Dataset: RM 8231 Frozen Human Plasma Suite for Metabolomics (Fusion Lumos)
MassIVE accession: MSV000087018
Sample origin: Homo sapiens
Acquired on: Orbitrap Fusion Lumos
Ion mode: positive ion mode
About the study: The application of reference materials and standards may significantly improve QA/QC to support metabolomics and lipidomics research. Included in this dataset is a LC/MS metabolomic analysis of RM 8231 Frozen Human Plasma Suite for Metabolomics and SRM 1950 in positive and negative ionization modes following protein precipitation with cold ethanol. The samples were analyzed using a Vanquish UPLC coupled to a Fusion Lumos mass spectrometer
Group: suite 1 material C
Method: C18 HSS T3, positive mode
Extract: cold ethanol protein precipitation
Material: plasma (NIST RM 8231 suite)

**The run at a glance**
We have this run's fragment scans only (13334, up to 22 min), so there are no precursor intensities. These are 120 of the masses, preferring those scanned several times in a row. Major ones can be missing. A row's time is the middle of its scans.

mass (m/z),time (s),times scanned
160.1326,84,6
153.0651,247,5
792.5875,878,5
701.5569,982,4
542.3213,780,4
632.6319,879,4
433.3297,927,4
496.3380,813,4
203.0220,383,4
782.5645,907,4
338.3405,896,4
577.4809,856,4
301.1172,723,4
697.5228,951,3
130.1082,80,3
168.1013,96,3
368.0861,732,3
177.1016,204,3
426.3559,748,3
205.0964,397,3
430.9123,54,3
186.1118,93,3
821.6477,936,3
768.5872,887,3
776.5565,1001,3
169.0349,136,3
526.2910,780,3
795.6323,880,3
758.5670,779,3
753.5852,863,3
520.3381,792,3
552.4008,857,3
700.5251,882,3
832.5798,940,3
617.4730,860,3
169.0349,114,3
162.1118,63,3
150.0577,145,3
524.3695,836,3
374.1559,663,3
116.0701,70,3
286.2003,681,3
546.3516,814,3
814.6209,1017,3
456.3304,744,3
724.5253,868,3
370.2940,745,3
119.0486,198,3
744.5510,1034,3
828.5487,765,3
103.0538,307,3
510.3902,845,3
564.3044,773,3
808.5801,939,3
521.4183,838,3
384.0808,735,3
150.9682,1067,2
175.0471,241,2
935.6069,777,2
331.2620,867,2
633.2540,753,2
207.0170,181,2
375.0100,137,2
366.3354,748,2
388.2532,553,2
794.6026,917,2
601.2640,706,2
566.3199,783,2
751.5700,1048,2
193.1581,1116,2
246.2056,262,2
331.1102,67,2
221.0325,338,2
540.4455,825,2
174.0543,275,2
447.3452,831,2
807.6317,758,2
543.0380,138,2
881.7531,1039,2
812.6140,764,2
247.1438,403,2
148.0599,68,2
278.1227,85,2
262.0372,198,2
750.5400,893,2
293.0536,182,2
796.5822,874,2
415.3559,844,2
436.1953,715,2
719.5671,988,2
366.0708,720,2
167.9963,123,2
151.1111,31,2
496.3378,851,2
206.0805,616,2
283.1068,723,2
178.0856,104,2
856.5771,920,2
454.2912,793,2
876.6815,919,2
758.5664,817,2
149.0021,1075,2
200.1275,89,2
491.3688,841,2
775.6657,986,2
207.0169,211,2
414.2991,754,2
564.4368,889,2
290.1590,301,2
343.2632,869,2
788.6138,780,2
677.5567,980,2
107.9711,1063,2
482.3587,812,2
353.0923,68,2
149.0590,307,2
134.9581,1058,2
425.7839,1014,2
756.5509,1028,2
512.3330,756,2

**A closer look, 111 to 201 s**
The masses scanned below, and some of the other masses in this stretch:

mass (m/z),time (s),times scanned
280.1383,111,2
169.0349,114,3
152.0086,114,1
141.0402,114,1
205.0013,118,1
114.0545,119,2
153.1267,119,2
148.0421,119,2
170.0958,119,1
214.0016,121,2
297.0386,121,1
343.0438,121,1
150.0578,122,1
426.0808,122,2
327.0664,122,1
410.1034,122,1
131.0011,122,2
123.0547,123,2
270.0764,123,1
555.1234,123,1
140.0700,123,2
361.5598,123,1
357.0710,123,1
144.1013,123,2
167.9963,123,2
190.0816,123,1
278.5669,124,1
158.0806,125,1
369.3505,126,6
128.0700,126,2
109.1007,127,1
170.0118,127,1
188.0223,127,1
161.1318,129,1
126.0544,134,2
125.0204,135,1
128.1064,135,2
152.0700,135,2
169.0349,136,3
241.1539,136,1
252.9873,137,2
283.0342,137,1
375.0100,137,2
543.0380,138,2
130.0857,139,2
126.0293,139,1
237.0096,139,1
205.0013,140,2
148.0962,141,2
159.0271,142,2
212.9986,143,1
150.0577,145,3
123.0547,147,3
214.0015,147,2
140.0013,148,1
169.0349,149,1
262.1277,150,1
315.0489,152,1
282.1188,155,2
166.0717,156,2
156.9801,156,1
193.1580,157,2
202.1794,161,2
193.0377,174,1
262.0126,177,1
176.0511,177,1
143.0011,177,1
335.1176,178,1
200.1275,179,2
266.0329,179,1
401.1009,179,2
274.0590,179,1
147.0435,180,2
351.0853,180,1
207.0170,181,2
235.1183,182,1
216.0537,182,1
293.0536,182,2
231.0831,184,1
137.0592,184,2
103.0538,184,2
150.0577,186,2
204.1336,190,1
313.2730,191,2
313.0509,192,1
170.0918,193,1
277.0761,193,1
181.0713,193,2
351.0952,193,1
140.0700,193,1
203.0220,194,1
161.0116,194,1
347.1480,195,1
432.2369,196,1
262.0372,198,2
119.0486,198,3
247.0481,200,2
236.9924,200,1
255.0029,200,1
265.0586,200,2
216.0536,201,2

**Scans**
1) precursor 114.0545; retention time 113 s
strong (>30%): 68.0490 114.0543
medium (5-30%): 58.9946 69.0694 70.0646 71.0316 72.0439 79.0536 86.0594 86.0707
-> Precursor loses CO to 86.0594, CO2 to 70.0646, CH2O2 to 68.0490. C5H8NO2+; most likely C5H7NO2 as [M+H]+. No structure assigned.

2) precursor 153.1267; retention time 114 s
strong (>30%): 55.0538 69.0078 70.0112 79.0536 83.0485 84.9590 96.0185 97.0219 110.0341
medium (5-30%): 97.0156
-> C10H17O+; most likely C10H16O as [M+H]+. No structure assigned. Some main peaks are unassigned, so the spectrum may be mixed.

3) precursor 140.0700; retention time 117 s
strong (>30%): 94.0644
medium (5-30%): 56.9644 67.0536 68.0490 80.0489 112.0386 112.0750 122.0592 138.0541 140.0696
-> Composition C7H10NO2+; not identified further.
Candidates, with the chance of each:
  deferiprone, Cc1c(O)c(=O)ccn1C as [M+H]+ 7%
  5-(hydroxymethyl)-1-methylpyrrole-2-carbaldehyde, Cn1c(C=O)ccc1CO as [M+H]+ 6%
  1,4-dimethylpyridin-1-ium-2,3-diol, Cc1cc[n+](C)c(O)c1O as [M+H]+ 3%
  something else 84%

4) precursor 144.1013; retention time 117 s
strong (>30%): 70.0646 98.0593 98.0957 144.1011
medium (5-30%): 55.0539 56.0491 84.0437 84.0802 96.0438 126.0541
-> Composition C7H14NO2+; not identified further.

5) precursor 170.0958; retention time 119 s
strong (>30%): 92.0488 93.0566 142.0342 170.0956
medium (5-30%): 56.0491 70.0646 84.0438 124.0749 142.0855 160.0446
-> Composition C12H12N+; not identified further.

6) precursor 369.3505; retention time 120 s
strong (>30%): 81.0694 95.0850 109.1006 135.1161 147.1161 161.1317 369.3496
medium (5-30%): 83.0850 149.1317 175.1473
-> Composition C27H45+; not identified further. Class: Steroids and steroid derivatives.

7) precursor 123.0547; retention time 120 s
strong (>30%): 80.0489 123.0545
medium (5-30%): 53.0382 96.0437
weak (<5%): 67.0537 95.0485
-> Level 2: Nicotinamide | C6H6N2O | [M+H]+ | NC(=O)c1cccnc1 Could also be Isonicotinamide (NC(=O)c1ccncc1).

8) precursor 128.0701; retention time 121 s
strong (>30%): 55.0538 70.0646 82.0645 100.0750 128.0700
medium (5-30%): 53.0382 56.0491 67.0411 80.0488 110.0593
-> Composition C6H10NO2+; not identified further.

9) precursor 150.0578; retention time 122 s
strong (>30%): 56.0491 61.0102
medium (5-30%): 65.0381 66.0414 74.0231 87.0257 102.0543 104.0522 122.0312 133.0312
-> Putatively Methionine (C5H11NO2S, [M+H]+): O=C(O)C(N)CCSC. Belongs to Carboxylic acids and derivatives.

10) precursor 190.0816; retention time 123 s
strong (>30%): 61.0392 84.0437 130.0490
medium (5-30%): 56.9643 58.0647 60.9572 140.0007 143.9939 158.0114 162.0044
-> Precursor loses C5H7NO3 to 61.0392. Small ions: 130.0490 C5H8NO3+, 84.0437 C4H6NO+, 58.0647 C3H8N+.

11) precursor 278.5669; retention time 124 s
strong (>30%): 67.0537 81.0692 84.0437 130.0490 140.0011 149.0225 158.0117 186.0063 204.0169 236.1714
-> Small ions: 67.0537 C5H7+.

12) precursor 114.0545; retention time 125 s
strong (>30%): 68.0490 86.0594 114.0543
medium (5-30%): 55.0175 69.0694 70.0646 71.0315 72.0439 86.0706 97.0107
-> Composition C5H8NO2+; not identified further.

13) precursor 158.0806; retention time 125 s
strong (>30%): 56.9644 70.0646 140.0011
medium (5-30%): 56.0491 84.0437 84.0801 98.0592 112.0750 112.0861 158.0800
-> Precursor loses CH2O2 to 112.0750, C2H4O2 to 98.0592, C2H2O3 to 84.0801. C7H12NO3+; most likely C7H11NO3 as [M+H]+. No structure assigned. Some main peaks are unassigned, so the spectrum may be mixed.

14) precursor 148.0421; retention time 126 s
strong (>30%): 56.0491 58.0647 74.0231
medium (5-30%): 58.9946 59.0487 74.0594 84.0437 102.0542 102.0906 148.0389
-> Composition C5H10NO2S+; not identified further. Class: Carboxylic acids and derivatives.

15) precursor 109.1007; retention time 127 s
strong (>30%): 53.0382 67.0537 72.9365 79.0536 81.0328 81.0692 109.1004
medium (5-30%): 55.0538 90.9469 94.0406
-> Composition C8H13+; not identified further. Possibly formed in the source.

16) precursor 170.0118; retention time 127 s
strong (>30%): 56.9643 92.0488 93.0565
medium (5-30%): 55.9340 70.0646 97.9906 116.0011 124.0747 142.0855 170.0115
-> Small ions: 92.0488 C6H6N+.

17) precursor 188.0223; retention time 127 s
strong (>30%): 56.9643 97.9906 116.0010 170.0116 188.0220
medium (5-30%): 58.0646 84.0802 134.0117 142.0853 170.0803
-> Precursor loses H2O to 170.0116.

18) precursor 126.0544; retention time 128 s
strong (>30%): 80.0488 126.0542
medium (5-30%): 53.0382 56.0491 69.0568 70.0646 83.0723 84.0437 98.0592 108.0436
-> Composition C6H8NO2+; not identified further.

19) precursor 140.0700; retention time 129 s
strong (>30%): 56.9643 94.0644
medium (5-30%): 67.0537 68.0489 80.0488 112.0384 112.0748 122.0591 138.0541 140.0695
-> Composition C7H10NO2+; not identified further.
Candidates, with the chance of each:
  deferiprone, Cc1c(O)c(=O)ccn1C as [M+H]+ 7%
  5-(hydroxymethyl)-1-methylpyrrole-2-carbaldehyde, Cn1c(C=O)ccc1CO as [M+H]+ 6%
  1,4-dimethylpyridin-1-ium-2,3-diol, Cc1cc[n+](C)c(O)c1O as [M+H]+ 3%
  something else 84%

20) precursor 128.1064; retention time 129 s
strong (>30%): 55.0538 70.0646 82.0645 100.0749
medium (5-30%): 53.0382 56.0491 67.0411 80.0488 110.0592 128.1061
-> Composition C7H14NO+; not identified further.

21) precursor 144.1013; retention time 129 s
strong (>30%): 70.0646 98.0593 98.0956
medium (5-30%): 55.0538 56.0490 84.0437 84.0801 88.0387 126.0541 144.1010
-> Composition C7H14NO2+; not identified further.

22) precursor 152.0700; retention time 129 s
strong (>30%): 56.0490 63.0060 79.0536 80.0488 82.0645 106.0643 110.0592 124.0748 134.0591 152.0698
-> Composition C8H10NO2+; not identified further.

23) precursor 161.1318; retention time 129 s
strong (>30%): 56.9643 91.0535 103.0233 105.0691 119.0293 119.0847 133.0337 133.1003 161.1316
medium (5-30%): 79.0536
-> Composition C12H17+; not identified further.

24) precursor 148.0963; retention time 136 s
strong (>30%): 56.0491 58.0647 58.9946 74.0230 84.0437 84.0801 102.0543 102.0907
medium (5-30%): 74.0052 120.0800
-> Composition C6H14NO3+; not identified further. Class: Carboxylic acids and derivatives.

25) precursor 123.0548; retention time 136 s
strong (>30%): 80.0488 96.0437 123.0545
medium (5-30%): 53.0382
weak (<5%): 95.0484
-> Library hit: Nicotinamide; C6H6N2O; [M+H]+; n1cccc(C(N)=O)c1. Belongs to Organoheterocyclic compounds / Pyridines and derivatives.

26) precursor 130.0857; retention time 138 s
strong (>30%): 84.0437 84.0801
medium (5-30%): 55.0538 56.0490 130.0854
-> Composition C6H12NO2+; not identified further.

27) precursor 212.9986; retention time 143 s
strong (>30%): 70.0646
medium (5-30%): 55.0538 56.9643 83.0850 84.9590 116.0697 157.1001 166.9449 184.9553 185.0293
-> Unknown.

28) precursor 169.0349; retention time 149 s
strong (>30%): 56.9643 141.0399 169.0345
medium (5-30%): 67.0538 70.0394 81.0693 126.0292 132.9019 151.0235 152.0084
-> Precursor loses NH3 to 152.0084, H2O to 151.0235, CO to 141.0399, HNCO to 126.0292. [M+H]+ of C5H4N4O3; probably Uric acid, O=c1[nH]c(=O)c2[nH]c(O)nc2[nH]1 or a near isomer.

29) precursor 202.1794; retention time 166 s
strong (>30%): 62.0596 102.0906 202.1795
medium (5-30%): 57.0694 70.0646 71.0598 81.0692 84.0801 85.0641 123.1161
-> Putatively 4-Hydroxy-1-(2-hydroxyethyl)-2,2,6,6-tetramethylpiperidine (C11H23NO2, [M+H]+): CC1(C)CC(O)CC(C)(C)N1CCO

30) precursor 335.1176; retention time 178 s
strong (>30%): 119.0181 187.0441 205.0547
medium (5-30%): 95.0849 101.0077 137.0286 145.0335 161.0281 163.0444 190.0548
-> Small ions: 95.0849 C7H11+.

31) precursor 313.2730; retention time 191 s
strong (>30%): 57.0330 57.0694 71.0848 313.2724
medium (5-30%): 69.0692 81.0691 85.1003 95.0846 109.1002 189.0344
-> Composition C19H37O3+; not identified further. Class: Glycerolipids.

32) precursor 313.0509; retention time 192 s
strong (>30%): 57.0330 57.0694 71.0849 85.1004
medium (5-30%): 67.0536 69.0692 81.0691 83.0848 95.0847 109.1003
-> Best ion formula, uncertain: C12H14ClN4O2S+. The call may need more than this one scan.
Candidates for C12H13ClN4O2S [M+H]+, with the chance of each:
  Cc1cc(C)nc(NS(=O)(=O)c2ccc(N)c(Cl)c2)n1 39%
  Cc1cc(C)nc(NS(=O)(=O)c2ccc(N)cc2Cl)n1 3%
  something else 58%

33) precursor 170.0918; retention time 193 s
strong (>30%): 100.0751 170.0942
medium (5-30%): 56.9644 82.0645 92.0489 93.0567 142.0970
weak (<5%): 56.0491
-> Precursor loses CO to 142.0970. C7H12N3O2+; most likely C7H11N3O2 as [M+H]+. No structure assigned.

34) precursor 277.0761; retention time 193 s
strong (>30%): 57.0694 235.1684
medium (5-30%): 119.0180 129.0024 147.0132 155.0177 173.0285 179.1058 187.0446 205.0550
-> Small ions: 57.0694 C4H9+.

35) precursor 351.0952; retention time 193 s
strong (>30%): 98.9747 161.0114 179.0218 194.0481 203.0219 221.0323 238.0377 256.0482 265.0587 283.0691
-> Reads as metal adduct ion.

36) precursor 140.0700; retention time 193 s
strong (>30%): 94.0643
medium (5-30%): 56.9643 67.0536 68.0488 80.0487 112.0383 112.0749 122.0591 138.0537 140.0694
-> Composition C7H10NO2+; not identified further.
Candidates, with the chance of each:
  deferiprone, Cc1c(O)c(=O)ccn1C as [M+H]+ 7%
  5-(hydroxymethyl)-1-methylpyrrole-2-carbaldehyde, Cn1c(C=O)ccc1CO as [M+H]+ 6%
  1,4-dimethylpyridin-1-ium-2,3-diol, Cc1cc[n+](C)c(O)c1O as [M+H]+ 3%
  something else 84%

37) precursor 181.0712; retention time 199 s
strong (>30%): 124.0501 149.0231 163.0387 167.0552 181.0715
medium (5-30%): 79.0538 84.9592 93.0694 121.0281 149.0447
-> Precursor loses CH4O to 149.0447. C7H9N4O2+; most likely C7H8N4O2 as [M+H]+. No structure assigned.

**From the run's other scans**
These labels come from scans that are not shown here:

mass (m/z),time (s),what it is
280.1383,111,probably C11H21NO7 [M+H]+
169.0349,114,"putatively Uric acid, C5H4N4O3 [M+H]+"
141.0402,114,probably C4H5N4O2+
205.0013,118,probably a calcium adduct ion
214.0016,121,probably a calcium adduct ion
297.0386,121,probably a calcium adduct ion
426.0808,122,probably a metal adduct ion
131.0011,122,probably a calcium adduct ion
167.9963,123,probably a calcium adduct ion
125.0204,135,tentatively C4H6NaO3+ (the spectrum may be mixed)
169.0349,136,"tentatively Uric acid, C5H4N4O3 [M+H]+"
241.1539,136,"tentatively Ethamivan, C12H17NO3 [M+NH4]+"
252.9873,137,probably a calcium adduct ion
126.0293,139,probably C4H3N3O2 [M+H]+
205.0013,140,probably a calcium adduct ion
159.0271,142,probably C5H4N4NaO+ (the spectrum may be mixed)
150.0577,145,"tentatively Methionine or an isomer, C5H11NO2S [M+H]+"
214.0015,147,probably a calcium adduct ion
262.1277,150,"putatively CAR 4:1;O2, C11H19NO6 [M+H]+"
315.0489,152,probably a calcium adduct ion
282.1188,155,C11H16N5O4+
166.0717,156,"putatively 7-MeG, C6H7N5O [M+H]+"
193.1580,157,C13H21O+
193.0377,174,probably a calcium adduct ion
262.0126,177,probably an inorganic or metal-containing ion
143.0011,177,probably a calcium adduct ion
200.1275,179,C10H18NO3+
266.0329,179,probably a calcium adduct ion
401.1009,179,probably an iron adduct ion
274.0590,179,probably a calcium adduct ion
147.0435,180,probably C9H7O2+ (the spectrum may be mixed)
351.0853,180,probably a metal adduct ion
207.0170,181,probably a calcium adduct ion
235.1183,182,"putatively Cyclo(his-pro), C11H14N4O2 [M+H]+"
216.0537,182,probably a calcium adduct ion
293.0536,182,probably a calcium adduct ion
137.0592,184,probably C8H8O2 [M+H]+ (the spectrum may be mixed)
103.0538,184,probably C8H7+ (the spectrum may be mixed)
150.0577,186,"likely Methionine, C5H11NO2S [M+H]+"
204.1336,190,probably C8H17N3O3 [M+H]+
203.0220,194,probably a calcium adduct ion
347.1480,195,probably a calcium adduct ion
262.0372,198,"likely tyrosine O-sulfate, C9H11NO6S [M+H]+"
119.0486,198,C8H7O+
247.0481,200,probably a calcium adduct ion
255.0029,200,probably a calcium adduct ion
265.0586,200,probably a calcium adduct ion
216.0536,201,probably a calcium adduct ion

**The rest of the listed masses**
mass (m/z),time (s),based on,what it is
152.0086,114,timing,probably [M+H-NH3]+ of the molecule that gives 169.0349 (putatively Uric acid)
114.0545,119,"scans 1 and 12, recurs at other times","probably C5H7NO2 [M+H]+ (perhaps background, or a peak's tail)"
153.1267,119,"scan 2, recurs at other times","probably C10H16O [M+H]+ (the spectrum may be mixed) (perhaps background, or a peak's tail)"
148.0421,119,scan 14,C5H10NO2S+
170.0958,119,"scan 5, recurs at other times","C12H12N+ (perhaps background, or a peak's tail)"
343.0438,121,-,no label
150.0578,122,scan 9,"putatively Methionine, C5H11NO2S [M+H]+"
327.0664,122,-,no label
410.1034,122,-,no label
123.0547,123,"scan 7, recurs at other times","putatively Nicotinamide or an isomer, C6H6N2O [M+H]+ (perhaps background, or a peak's tail)"
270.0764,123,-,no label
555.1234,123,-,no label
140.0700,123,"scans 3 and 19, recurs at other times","C7H10NO2+ (perhaps background, or a peak's tail)"
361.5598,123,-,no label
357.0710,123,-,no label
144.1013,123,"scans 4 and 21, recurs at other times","C7H14NO2+ (perhaps background, or a peak's tail)"
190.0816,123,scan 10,no label
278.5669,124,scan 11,no label
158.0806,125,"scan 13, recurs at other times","probably C7H11NO3 [M+H]+ (the spectrum may be mixed) (perhaps background, or a peak's tail)"
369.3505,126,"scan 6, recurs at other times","C27H45+ (perhaps background, or a peak's tail)"
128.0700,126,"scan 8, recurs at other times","C6H10NO2+ (perhaps background, or a peak's tail)"
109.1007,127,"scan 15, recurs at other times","C8H13+ (perhaps background, or a peak's tail)"
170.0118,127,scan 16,no label
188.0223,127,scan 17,no label
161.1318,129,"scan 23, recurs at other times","C12H17+ (perhaps background, or a peak's tail)"
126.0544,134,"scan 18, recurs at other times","C6H8NO2+ (perhaps background, or a peak's tail)"
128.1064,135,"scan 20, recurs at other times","C7H14NO+ (perhaps background, or a peak's tail)"
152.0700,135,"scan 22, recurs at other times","C8H10NO2+ (perhaps background, or a peak's tail)"
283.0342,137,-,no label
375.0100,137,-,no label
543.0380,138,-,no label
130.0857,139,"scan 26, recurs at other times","C6H12NO2+ (perhaps background, or a peak's tail)"
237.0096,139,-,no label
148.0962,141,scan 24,C6H14NO3+
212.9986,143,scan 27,no label
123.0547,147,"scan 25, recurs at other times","putatively Nicotinamide, C6H6N2O [M+H]+ (perhaps background, or a peak's tail)"
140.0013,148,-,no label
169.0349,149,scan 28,"likely Uric acid or an isomer, C5H4N4O3 [M+H]+"
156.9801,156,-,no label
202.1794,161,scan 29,"putatively 4-Hydroxy-1-(2-hydroxyethyl)-2,2,6,6-tetramethylpiperidine, C11H23NO2 [M+H]+, usually a lab contaminant"
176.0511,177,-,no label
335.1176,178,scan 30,no label
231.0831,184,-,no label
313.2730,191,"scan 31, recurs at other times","C19H37O3+ (perhaps background, or a peak's tail)"
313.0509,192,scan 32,tentatively C12H14ClN4O2S+
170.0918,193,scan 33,probably C7H11N3O2 [M+H]+
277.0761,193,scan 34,no label
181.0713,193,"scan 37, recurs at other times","probably C7H8N4O2 [M+H]+ (perhaps background, or a peak's tail)"
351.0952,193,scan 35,probably a metal adduct ion
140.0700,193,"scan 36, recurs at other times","C7H10NO2+ (perhaps background, or a peak's tail)"
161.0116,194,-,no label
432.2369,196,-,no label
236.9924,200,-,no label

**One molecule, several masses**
- At 114 s, 2 masses probably come from one molecule, putatively Uric acid (C5H4N4O3): 169.0349 [M+H]+ and 152.0086 [M+H-NH3]+.